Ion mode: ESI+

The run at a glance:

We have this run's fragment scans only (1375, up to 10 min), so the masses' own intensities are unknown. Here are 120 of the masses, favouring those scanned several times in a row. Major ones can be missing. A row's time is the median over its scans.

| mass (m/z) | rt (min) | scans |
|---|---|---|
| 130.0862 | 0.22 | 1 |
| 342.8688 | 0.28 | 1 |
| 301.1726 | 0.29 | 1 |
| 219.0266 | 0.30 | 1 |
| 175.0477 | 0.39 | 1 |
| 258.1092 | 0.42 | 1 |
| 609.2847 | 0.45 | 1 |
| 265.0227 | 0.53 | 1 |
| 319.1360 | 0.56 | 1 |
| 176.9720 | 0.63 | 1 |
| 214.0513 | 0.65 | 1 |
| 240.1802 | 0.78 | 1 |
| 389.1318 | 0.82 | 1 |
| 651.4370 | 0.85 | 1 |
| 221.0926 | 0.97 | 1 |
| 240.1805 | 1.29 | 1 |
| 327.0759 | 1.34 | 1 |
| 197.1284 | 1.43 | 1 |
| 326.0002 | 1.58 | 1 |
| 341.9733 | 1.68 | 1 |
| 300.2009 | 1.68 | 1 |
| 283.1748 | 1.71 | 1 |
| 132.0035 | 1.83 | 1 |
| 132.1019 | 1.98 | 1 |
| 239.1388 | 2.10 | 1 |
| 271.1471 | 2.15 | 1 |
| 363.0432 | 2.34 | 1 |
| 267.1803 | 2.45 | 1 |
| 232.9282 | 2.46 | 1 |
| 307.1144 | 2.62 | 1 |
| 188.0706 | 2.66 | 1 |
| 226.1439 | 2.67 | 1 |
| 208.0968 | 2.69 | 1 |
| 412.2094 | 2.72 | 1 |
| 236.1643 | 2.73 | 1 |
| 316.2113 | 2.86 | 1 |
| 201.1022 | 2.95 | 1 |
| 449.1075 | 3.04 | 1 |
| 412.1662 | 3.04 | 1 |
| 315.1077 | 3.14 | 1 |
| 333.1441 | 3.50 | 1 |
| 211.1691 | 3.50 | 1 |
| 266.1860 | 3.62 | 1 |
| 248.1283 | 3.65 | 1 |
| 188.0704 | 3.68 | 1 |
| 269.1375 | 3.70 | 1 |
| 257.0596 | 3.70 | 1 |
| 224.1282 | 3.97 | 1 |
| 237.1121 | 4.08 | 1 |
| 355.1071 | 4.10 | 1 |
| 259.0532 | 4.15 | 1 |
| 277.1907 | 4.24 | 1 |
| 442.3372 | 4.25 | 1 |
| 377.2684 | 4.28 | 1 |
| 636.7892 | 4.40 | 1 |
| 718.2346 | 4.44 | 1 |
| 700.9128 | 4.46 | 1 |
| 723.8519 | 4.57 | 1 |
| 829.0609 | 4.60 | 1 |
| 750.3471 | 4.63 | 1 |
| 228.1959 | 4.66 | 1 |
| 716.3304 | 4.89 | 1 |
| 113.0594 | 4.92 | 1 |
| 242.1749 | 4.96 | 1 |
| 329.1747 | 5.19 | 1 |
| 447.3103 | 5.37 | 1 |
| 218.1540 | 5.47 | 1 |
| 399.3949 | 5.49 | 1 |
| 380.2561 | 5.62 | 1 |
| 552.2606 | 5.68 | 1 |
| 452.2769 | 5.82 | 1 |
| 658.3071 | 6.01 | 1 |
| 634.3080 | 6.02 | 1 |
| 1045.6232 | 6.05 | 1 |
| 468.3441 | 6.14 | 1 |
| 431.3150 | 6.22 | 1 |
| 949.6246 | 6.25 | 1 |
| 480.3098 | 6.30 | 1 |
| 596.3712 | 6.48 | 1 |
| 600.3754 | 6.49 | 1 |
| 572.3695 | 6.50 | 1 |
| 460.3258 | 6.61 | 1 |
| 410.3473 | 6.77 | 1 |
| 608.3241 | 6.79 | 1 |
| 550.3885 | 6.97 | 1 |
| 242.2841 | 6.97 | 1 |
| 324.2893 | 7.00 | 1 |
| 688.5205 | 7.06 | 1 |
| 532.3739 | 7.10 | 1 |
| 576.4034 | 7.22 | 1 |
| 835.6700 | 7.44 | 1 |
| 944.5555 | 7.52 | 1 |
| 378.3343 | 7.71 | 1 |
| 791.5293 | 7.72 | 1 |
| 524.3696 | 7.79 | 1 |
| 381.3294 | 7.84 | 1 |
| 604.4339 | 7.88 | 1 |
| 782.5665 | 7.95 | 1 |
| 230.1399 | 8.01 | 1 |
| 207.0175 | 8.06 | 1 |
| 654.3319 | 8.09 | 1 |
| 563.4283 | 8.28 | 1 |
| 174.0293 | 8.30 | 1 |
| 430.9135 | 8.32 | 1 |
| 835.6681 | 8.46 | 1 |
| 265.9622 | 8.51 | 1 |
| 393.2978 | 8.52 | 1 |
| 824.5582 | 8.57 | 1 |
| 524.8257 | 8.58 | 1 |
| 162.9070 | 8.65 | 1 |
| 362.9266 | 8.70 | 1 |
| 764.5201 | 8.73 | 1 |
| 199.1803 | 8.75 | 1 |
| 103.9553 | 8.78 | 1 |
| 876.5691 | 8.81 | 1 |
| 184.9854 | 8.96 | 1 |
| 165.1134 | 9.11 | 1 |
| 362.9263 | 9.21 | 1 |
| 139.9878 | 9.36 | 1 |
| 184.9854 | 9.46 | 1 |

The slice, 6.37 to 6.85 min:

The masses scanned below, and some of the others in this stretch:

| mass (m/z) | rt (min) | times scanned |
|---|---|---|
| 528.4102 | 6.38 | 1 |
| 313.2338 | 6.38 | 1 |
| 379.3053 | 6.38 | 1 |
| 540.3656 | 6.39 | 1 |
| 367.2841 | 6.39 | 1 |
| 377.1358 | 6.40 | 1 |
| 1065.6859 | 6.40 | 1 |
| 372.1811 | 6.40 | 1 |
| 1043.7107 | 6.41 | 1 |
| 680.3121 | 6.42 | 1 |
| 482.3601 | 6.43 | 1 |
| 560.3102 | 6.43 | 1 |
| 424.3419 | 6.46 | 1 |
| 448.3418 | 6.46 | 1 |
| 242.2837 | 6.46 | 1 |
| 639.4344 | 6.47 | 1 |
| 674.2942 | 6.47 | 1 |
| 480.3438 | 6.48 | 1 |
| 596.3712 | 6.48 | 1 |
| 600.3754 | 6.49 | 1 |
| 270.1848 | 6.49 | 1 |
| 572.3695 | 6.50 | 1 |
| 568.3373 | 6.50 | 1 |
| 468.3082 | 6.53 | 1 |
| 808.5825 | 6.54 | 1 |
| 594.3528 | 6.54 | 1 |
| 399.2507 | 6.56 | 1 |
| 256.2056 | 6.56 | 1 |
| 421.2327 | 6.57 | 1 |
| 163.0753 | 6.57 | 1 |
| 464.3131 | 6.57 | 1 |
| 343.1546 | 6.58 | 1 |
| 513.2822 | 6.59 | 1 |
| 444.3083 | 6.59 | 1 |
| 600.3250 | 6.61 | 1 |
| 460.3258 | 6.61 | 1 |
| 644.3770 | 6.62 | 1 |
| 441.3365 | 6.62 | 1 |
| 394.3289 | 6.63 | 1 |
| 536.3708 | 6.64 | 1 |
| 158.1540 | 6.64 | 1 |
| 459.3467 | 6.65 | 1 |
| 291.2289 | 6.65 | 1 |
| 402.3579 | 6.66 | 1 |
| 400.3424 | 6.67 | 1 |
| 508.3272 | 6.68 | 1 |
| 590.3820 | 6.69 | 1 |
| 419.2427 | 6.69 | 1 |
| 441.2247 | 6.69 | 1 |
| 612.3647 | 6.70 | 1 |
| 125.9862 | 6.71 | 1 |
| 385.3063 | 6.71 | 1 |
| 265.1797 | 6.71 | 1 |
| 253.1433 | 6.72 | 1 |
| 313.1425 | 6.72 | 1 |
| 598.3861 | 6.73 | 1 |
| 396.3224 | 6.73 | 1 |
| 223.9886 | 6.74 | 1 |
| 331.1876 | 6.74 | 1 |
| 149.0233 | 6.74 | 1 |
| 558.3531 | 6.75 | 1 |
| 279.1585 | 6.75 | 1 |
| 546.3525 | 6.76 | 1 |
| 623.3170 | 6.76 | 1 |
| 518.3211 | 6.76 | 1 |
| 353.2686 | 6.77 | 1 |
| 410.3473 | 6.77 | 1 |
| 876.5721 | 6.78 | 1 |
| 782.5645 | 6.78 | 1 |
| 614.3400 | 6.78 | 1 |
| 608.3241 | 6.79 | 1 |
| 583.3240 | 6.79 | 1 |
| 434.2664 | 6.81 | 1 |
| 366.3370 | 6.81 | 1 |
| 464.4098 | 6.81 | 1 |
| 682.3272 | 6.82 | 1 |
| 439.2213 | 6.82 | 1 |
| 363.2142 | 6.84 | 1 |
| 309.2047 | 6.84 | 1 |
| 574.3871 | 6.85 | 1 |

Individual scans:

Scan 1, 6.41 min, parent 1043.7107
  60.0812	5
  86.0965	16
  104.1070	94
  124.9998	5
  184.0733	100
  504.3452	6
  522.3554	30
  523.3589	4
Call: By mass alone: 104.1070 C5H14NO+, 86.0965 C5H12N+. Possible markers: 104.1070 (choline).

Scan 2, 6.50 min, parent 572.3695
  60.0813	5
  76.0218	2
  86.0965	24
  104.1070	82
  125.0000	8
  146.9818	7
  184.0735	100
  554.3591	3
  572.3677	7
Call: Lipid LPC 22:4 (C30H54NO7P, [M+H]+); chains and positions are not fixed. Estimated probability 0.96.
Peak formulas, by exact mass: 572.3677 precursor | 184.0735 C5H15NO4P+ | 125.0000 C2H6O4P+ | 104.1070 C5H14NO+ | 86.0965 C5H12N+ | 60.0813 C3H10N+

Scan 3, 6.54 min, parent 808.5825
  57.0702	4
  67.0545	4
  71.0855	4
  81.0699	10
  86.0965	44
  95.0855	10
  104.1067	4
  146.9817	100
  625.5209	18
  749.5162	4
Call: C44H84NNaO8P+; most likely C44H84NO8P as [M+Na]+. No structure assigned. Estimated probability 0.84.
Peak formulas, by exact mass: 625.5209 C41H69O4+ | 146.9817 C2H5NaO4P+ | 95.0855 C7H11+ | 86.0965 C5H12N+ | 81.0699 C6H9+ | 67.0545 C5H7+

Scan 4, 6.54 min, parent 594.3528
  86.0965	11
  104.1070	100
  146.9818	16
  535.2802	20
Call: Elutes with scan 2, and together they fit one molecule, C30H54NO7P, as [M+H]+ there and [M+Na]+ here. Tentatively the lipid LPC 22:4 (C30H54NO7P, [M+Na]+). Estimated probability 0.62.
Peak formulas, by exact mass: 535.2802 C27H45NaO7P+ (C3H9N lost) | 146.9818 C2H5NaO4P+ | 104.1070 C5H14NO+ | 86.0965 C5H12N+

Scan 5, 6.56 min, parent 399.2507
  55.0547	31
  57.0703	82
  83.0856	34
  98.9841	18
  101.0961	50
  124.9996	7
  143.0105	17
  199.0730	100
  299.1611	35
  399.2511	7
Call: [M+H]+ of C18H39O7P, probably Tri(butoxyethyl)phosphate, CCCCOCCOP(=O)(OCCOCCCC)OCCOCCCC. Estimated probability 0.86.
Peak formulas, by exact mass: 399.2511 precursor | 299.1611 C12H28O6P+ | 199.0730 C6H16O5P+ | 143.0105 C2H8O5P+ | 124.9996 C2H6O4P+ | 101.0961 C6H13O+ | 98.9841 H4O4P+ | 83.0856 C6H11+ | 57.0703 C4H9+ | 55.0547 C4H7+
Ranked candidates for C18H39O7P [M+H]+: Tri(butoxyethyl)phosphate, CCCCOCCOP(=O)(OCCOCCCC)OCCOCCCC (86%) | something else (14%)

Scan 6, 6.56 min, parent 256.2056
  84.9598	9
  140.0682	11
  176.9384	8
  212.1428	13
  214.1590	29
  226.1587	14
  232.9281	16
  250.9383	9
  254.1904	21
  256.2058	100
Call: Tentative composition C18H26N+.

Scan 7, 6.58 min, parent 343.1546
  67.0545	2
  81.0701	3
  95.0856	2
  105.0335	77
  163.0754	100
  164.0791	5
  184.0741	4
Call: Tentatively Di(propylene glycol) dibenzoate, CC(COCC(C)OC(=O)c1ccccc1)OC(=O)c1ccccc1 (C20H22O5, [M+H]+). Estimated probability 0.60.
Peak formulas, by exact mass: 163.0754 C10H11O2+ | 105.0335 C7H5O+
Ranked candidates for C20H22O5 [M+H]+: Di(propylene glycol) dibenzoate, CC(COCC(C)OC(=O)c1ccccc1)OC(=O)c1ccccc1 (60%) | 2-(2-benzoyloxypropoxy)propyl benzoate, CC(COC(=O)c1ccccc1)OCC(C)OC(=O)c1ccccc1 (11%) | 3-(3-benzoyloxypropoxy)propyl benzoate, O=C(OCCCOCCCOC(=O)c1ccccc1)c1ccccc1 (10%) | 2-(1-benzoyloxypropan-2-yloxy)propyl benzoate, CC(COC(=O)c1ccccc1)OC(C)COC(=O)c1ccccc1 (9%) | something else (10%)

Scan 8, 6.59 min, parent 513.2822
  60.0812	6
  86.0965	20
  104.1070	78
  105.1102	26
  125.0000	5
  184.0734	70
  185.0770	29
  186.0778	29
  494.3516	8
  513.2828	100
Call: By mass alone: 104.1070 C5H14NO+, 86.0965 C5H12N+, 60.0812 C3H10N+. Possible markers: 104.1070 (choline).

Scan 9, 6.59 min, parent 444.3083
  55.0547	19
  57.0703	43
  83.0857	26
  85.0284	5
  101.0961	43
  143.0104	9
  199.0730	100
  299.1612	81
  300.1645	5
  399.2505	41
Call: C20H47NO7P+; most likely C20H43O7P as [M+NH4]+. No structure assigned. Estimated probability 0.88.
Peak formulas, by exact mass: 399.2505 C18H40O7P+ (C2H7N lost) | 299.1612 C12H28O6P+ | 199.0730 C6H16O5P+ | 143.0104 C2H8O5P+ | 101.0961 C6H13O+ | 85.0284 C4H5O2+ | 83.0857 C6H11+ | 57.0703 C4H9+ | 55.0547 C4H7+

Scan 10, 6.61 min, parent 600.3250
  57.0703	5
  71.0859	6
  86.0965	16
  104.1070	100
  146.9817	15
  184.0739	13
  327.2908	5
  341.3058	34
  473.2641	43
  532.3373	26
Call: By mass alone: 104.1070 C5H14NO+, 86.0965 C5H12N+, 71.0859 C5H11+. Possible markers: 104.1070 (choline).

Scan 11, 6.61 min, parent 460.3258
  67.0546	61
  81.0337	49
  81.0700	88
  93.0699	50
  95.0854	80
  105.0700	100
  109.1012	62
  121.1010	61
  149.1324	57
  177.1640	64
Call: Tentatively the lipid FA 18:2 ester of glucose (C24H42O7, [M+NH4]+). Estimated probability 0.51.
Peak formulas, by exact mass: 177.1640 C13H21+ | 149.1324 C11H17+ | 121.1010 C9H13+ | 109.1012 C8H13+ | 105.0700 C8H9+ | 95.0854 C7H11+ | 93.0699 C7H9+ | 81.0700 C6H9+ | 81.0337 C5H5O+ | 67.0546 C5H7+

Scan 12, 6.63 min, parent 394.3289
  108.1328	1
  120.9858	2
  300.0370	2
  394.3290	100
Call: The ion is C22H45NNaO3+. Another ion of the same compound would help confirm this.

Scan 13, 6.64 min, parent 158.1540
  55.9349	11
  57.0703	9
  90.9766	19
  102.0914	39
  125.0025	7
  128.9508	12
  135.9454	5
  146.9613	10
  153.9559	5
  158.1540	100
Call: C9H20NO+; most likely C9H19NO as [M+H]+. No structure assigned.

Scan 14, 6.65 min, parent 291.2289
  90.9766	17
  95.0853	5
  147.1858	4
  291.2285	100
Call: The ion is C17H32NaO2+. Another ion of the same compound would help confirm this.

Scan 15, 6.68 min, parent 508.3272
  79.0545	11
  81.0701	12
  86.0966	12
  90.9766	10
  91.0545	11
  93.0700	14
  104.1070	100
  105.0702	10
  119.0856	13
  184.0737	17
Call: Tentative composition C28H46NO7+. This scan alone may not settle the call. Estimated probability 0.86.
Peak formulas, by exact mass: 119.0856 C9H11+ | 105.0702 C8H9+ | 104.1070 C5H14NO+ | 93.0700 C7H9+ | 91.0545 C7H7+ | 86.0966 C5H12N+ | 81.0701 C6H9+ | 79.0545 C6H7+

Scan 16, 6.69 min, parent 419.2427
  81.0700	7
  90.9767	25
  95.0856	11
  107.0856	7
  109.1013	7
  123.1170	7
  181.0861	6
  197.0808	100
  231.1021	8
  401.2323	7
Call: Tentative composition C24H35O6+. Estimated probability 0.90.
Peak formulas, by exact mass: 401.2323 C24H33O5+ (H2O lost) | 231.1021 C14H15O3+ | 197.0808 C10H13O4+ | 181.0861 C10H13O3+ | 123.1170 C9H15+ | 109.1013 C8H13+ | 107.0856 C8H11+ | 95.0856 C7H11+ | 81.0700 C6H9+

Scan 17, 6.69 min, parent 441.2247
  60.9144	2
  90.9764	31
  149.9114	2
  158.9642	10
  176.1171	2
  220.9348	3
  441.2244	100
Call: Tentative composition C24H34NaO6+. This scan alone may not settle the call.

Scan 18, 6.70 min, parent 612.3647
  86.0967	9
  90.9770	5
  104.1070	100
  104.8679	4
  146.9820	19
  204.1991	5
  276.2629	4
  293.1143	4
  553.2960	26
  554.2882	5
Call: Likely the lipid PC 22:2 (C30H56NO8P, [M+Na]+). Estimated probability 0.87.
Peak formulas, by exact mass: 146.9820 C2H5NaO4P+ | 104.1070 C5H14NO+ | 86.0967 C5H12N+

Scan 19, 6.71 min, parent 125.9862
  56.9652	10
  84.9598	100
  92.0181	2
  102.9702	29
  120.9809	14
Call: Probably not a sample metabolite as such: calcium adduct ion, CaC3H4NO2+. Estimated probability 0.65.

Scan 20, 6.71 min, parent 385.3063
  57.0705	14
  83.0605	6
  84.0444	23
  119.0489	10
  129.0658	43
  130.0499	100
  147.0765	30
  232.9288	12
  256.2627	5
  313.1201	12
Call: [M+H]+ of C21H40N2O4; probably Gln-C16:0, CCCCCCCCCCCCCCCC(=O)NC(CCC(N)=O)C(=O)O or a near isomer. Estimated probability 0.88. Class: Carboxylic acids and derivatives.
Peak formulas, by exact mass: 256.2627 C16H34NO+ | 147.0765 C5H11N2O3+ | 130.0499 C5H8NO3+ | 129.0658 C5H9N2O2+ | 119.0489 C8H7O+ | 84.0444 C4H6NO+ | 83.0605 C4H7N2+ | 57.0705 C4H9+

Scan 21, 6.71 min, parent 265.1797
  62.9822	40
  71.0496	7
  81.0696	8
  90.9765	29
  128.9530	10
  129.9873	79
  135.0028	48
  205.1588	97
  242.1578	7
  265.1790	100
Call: Neutral losses: C2H4O2 to 205.1588. By mass alone: 81.0696 C6H9+, 71.0496 C4H7O+.

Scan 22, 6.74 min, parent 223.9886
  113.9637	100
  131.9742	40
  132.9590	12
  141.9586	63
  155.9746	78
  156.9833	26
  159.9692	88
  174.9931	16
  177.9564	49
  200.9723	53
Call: Likely inorganic or metal-containing ion. Estimated probability 0.80.

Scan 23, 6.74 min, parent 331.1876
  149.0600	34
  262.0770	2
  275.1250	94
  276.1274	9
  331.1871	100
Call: Tentative composition C18H28NaO4+. This scan alone may not settle the call. Estimated probability 0.87.
Peak formulas, by exact mass: 331.1871 precursor | 275.1250 C14H20NaO4+ (C4H8 lost) | 149.0600 C9H9O2+

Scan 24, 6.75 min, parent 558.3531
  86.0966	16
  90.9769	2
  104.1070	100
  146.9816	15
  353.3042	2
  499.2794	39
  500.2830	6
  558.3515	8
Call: Tentatively the lipid LPC 19:1 (C27H54NO7P, [M+Na]+). Estimated probability 0.51.
Peak formulas, by exact mass: 558.3515 precursor | 499.2794 C24H45NaO7P+ (C3H9N lost) | 146.9816 C2H5NaO4P+ | 104.1070 C5H14NO+ | 86.0966 C5H12N+

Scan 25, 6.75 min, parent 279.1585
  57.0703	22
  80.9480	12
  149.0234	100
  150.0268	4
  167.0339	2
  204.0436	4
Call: Formula candidates: C16H23O4+, score 0.57. If right, neutral C16H22O4, [M+H]+. Assuming C16H23O4+: fragment formulas: 149.0234 C8H5O3+, 57.0703 C4H9+.

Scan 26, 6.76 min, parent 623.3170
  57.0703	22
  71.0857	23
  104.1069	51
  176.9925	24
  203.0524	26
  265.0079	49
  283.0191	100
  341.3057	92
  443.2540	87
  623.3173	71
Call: Tentatively the lipid LPI 18:0 (C27H53O12P, [M+Na]+). This scan alone may not settle the call. Estimated probability 0.66.
Peak formulas, by exact mass: 623.3173 precursor | 443.2540 C21H41NaO6P+ | 341.3057 C21H41O3+ | 283.0191 C6H13NaO9P+ | 265.0079 C6H11NaO8P+ | 203.0524 C6H12NaO6+ | 176.9925 C3H7NaO5P+ | 71.0857 C5H11+ | 57.0703 C4H9+

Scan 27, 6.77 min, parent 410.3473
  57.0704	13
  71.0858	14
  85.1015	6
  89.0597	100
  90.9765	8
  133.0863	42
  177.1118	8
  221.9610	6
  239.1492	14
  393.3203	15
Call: Tentatively 2-[2-[2-[2-(2-undecoxyethoxy)ethoxy]ethoxy]ethoxy]ethanol, CCCCCCCCCCCOCCOCCOCCOCCOCCO or a related isomer (C21H44O6, [M+NH4]+). Estimated probability 0.64.
Peak formulas, by exact mass: 393.3203 C21H45O6+ (NH3 lost) | 239.1492 C10H23O6+ | 85.1015 C6H13+ | 71.0858 C5H11+ | 57.0704 C4H9+

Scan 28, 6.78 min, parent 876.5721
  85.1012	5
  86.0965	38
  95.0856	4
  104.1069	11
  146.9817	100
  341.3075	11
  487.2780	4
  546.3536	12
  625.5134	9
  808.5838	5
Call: By mass alone: 104.1069 C5H14NO+, 86.0965 C5H12N+. Possible markers: 86.0965 (leucine or isoleucine immonium).

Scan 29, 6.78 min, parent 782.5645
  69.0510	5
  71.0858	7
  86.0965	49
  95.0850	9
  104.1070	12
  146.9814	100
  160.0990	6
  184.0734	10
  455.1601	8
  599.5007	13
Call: Likely the lipid PC 34:1 (C42H82NO8P, [M+Na]+). Estimated probability 0.77.
Peak formulas, by exact mass: 599.5007 C37H68NaO4+ | 146.9814 C2H5NaO4P+ | 104.1070 C5H14NO+ | 95.0850 C7H11+ | 86.0965 C5H12N+ | 71.0858 C5H11+

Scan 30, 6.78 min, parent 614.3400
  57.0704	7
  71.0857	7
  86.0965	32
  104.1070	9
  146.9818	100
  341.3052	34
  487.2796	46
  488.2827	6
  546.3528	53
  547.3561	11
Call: By mass alone: 104.1070 C5H14NO+, 86.0965 C5H12N+, 71.0857 C5H11+, 57.0704 C4H9+. Possible markers: 86.0965 (leucine or isoleucine immonium).

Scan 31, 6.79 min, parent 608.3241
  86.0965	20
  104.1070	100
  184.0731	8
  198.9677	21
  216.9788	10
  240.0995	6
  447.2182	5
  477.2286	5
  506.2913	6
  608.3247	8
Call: By mass alone: 104.1070 C5H14NO+, 86.0965 C5H12N+. Possible markers: 104.1070 (choline).

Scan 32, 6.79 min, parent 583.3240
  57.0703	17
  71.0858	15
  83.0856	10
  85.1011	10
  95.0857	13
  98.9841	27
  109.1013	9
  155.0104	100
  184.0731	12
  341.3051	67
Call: Likely the lipid LPI 18:0 (C27H53O12P, [M+H-H2O]+). Estimated probability 0.84.
Peak formulas, by exact mass: 341.3051 C21H41O3+ | 155.0104 C3H8O5P+ | 109.1013 C8H13+ | 98.9841 H4O4P+ | 95.0857 C7H11+ | 85.1011 C6H13+ | 83.0856 C6H11+ | 71.0858 C5H11+ | 57.0703 C4H9+

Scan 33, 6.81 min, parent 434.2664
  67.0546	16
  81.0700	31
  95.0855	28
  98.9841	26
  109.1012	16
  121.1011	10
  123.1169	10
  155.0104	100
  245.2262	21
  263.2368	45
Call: Tentative composition C21H41NO6P+. Estimated probability 0.53.
Peak formulas, by exact mass: 263.2368 C18H31O+ | 245.2262 C18H29+ | 155.0104 C3H8O5P+ | 123.1169 C9H15+ | 121.1011 C9H13+ | 109.1012 C8H13+ | 98.9841 H4O4P+ | 95.0855 C7H11+ | 81.0700 C6H9+ | 67.0546 C5H7+
Ranked candidates for C21H37O6P [M+NH4]+: CPA(18:2(9Z,12Z)/0:0), CCCCCC=CCC=CCCCCCCCC(=O)OCC1COP(=O)(O)O1 (44%) | something else (56%)

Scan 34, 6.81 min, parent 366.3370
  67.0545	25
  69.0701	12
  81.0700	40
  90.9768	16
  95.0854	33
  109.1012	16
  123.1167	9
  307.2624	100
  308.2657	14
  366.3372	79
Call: Tentatively the lipid FA 18:2 ester of choline (C23H44NO2, [M]+). Estimated probability 0.65.
Peak formulas, by exact mass: 366.3372 precursor | 307.2624 C20H35O2+ (C3H9N lost) | 123.1167 C9H15+ | 109.1012 C8H13+ | 95.0854 C7H11+ | 81.0700 C6H9+ | 69.0701 C5H9+ | 67.0545 C5H7+

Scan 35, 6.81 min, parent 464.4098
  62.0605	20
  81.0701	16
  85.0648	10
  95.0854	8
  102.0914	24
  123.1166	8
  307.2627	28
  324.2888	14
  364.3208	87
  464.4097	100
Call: C29H54NO3+; most likely C29H53NO3 as [M+H]+. No structure assigned. Estimated probability 0.82. Class: Fatty Acyls.
Peak formulas, by exact mass: 464.4097 precursor | 364.3208 C23H42NO2+ | 324.2888 C20H38NO2+ | 307.2627 C20H35O2+ | 123.1166 C9H15+ | 102.0914 C5H12NO+ | 95.0854 C7H11+ | 85.0648 C5H9O+ | 81.0701 C6H9+ | 62.0605 C2H8NO+
Ranked candidates for C29H53NO3 [M+H]+: CCCCCC=CCC=CCCCCCCCC(=O)OCCN1C(C)(C)CC(O)CC1(C)C (in silico) (20%) | something else (80%)

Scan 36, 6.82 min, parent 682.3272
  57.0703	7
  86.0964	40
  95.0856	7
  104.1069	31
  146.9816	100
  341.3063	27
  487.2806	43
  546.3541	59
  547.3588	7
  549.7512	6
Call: By mass alone: 104.1069 C5H14NO+, 95.0856 C7H11+, 86.0964 C5H12N+, 57.0703 C4H9+. Possible markers: 104.1069 (choline), 86.0964 (leucine or isoleucine immonium).

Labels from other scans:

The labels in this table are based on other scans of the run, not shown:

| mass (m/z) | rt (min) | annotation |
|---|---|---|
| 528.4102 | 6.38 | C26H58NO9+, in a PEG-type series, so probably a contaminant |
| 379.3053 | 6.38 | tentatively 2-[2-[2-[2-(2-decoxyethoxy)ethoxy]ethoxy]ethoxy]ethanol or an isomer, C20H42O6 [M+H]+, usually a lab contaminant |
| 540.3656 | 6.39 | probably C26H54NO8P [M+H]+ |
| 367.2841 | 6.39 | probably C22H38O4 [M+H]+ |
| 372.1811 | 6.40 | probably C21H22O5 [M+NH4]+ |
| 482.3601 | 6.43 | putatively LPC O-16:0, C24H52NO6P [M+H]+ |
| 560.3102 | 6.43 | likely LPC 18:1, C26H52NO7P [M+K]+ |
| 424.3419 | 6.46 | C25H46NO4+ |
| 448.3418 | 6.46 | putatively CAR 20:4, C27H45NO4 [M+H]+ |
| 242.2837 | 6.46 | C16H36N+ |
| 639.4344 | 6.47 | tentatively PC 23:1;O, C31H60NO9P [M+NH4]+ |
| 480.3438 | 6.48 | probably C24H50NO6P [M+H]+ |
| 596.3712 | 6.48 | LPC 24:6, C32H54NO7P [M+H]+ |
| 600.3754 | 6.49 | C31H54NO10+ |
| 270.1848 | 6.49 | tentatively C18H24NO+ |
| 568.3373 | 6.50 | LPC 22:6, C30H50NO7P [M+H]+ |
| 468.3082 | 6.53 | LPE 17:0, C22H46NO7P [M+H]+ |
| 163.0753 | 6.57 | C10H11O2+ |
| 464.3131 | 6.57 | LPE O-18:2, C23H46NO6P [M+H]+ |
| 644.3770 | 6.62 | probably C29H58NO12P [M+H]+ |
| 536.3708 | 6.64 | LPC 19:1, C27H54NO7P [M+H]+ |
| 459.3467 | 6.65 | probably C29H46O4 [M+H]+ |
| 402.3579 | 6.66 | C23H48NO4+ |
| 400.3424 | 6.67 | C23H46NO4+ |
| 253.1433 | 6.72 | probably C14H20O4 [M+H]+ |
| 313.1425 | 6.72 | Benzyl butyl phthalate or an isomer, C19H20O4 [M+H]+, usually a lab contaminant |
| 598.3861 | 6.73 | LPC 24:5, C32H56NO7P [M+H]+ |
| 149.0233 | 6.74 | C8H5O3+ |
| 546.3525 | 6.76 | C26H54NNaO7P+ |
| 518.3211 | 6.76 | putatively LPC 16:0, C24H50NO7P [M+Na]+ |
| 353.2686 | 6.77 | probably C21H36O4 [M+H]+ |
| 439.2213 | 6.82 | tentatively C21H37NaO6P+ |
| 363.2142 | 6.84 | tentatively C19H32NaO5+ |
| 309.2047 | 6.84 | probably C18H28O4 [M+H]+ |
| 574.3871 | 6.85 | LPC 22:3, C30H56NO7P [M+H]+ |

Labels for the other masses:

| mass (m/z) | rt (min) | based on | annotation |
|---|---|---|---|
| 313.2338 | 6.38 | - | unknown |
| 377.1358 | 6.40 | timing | probably [M+Na]+ of the molecule that gives 372.1811 (C21H22O5) |
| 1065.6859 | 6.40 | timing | probably [2M+Na]+ of the molecule that gives 560.3102 (likely LPC 18:1) |
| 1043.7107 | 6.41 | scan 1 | unknown |
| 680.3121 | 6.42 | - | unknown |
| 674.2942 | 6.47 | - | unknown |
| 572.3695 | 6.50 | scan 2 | LPC 22:4, C30H54NO7P [M+H]+ |
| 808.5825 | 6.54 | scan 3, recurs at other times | probably C44H84NO8P [M+Na]+ (perhaps background, or a peak's tail) |
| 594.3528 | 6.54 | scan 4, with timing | probably [M+Na]+ of the molecule that gives 572.3695 (LPC 22:4) |
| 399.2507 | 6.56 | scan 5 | likely Tri(butoxyethyl)phosphate, C18H39O7P [M+H]+, usually a lab contaminant |
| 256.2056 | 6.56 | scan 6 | tentatively C18H26N+ |
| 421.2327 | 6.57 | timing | probably [M+Na]+ of the molecule that gives 399.2507 (likely Tri(butoxyethyl)phosphate), usually a lab contaminant |
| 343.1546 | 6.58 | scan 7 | tentatively Di(propylene glycol) dibenzoate, C20H22O5 [M+H]+, usually a lab contaminant |
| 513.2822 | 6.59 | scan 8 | unknown |
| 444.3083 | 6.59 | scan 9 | probably C20H43O7P [M+NH4]+ |
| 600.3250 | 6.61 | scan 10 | unknown |
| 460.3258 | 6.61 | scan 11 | tentatively FA 18:2 ester of glucose, C24H42O7 [M+NH4]+ |
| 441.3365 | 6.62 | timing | probably [M+H-H2O]+ of the molecule that gives 459.3467 (C29H46O4) |
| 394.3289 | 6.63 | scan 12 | probably C22H45NNaO3+ |
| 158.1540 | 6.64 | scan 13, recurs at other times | probably C9H19NO [M+H]+ (perhaps background, or a peak's tail) |
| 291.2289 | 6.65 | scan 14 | probably C17H32NaO2+ |
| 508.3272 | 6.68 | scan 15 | tentatively C28H46NO7+ |
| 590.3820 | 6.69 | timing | probably [M+H]+ of the molecule that gives 612.3647 (likely PC 22:2) |
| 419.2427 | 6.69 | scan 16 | tentatively C24H35O6+ |
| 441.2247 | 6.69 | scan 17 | tentatively C24H34NaO6+ |
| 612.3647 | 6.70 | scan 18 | likely PC 22:2, C30H56NO8P [M+Na]+ |
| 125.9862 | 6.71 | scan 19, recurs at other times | probably a calcium adduct ion (perhaps background, or a peak's tail) |
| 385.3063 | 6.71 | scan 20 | likely Gln-C16:0 or an isomer, C21H40N2O4 [M+H]+ |
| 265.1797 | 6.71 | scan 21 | unknown |
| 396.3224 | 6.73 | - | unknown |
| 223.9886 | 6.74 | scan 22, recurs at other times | probably an inorganic or metal-containing ion (perhaps background, or a peak's tail) |
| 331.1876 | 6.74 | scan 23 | tentatively C18H28NaO4+ |
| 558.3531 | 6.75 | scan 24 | tentatively LPC 19:1, C27H54NO7P [M+Na]+ |
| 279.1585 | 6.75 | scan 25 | unknown |
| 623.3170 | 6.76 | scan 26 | tentatively LPI 18:0, C27H53O12P [M+Na]+ |
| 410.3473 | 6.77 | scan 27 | tentatively 2-[2-[2-[2-(2-undecoxyethoxy)ethoxy]ethoxy]ethoxy]ethanol or an isomer, C21H44O6 [M+NH4]+, usually a lab contaminant |
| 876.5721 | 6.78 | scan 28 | unknown |
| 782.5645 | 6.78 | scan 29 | likely PC 34:1, C42H82NO8P [M+Na]+ |
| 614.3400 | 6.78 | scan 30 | unknown |
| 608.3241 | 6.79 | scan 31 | unknown |
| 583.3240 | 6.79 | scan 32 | likely LPI 18:0, C27H53O12P [M+H-H2O]+ |
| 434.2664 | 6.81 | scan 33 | tentatively C21H41NO6P+ |
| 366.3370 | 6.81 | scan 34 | tentatively FA 18:2 ester of choline, C23H44NO2 [M]+ |
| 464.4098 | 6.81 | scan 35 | probably C29H53NO3 [M+H]+ |
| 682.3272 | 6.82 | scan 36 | unknown |

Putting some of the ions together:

- At 6.40 min, 2 masses probably come from one molecule, C21H22O5: 372.1811 [M+NH4]+ and 377.1358 [M+Na]+.
- At 6.43 min, 2 masses probably come from one molecule, likely LPC 18:1 (C26H52NO7P): 560.3102 [M+K]+ and 1065.6859 [2M+Na]+.
- At 6.50 min, 2 masses probably come from one molecule, LPC 22:4 (C30H54NO7P): 572.3695 [M+H]+ and 594.3528 [M+Na]+.
- At 6.56 min, 2 masses probably come from one molecule, likely Tri(butoxyethyl)phosphate (C18H39O7P), usually a lab contaminant: 399.2507 [M+H]+ and 421.2327 [M+Na]+.
- At 6.65 min, 2 masses probably come from one molecule, C29H46O4: 459.3467 [M+H]+ and 441.3365 [M+H-H2O]+.
- At 6.70 min, 2 masses probably come from one molecule, likely PC 22:2 (C30H56NO8P): 612.3647 [M+Na]+ and 590.3820 [M+H]+.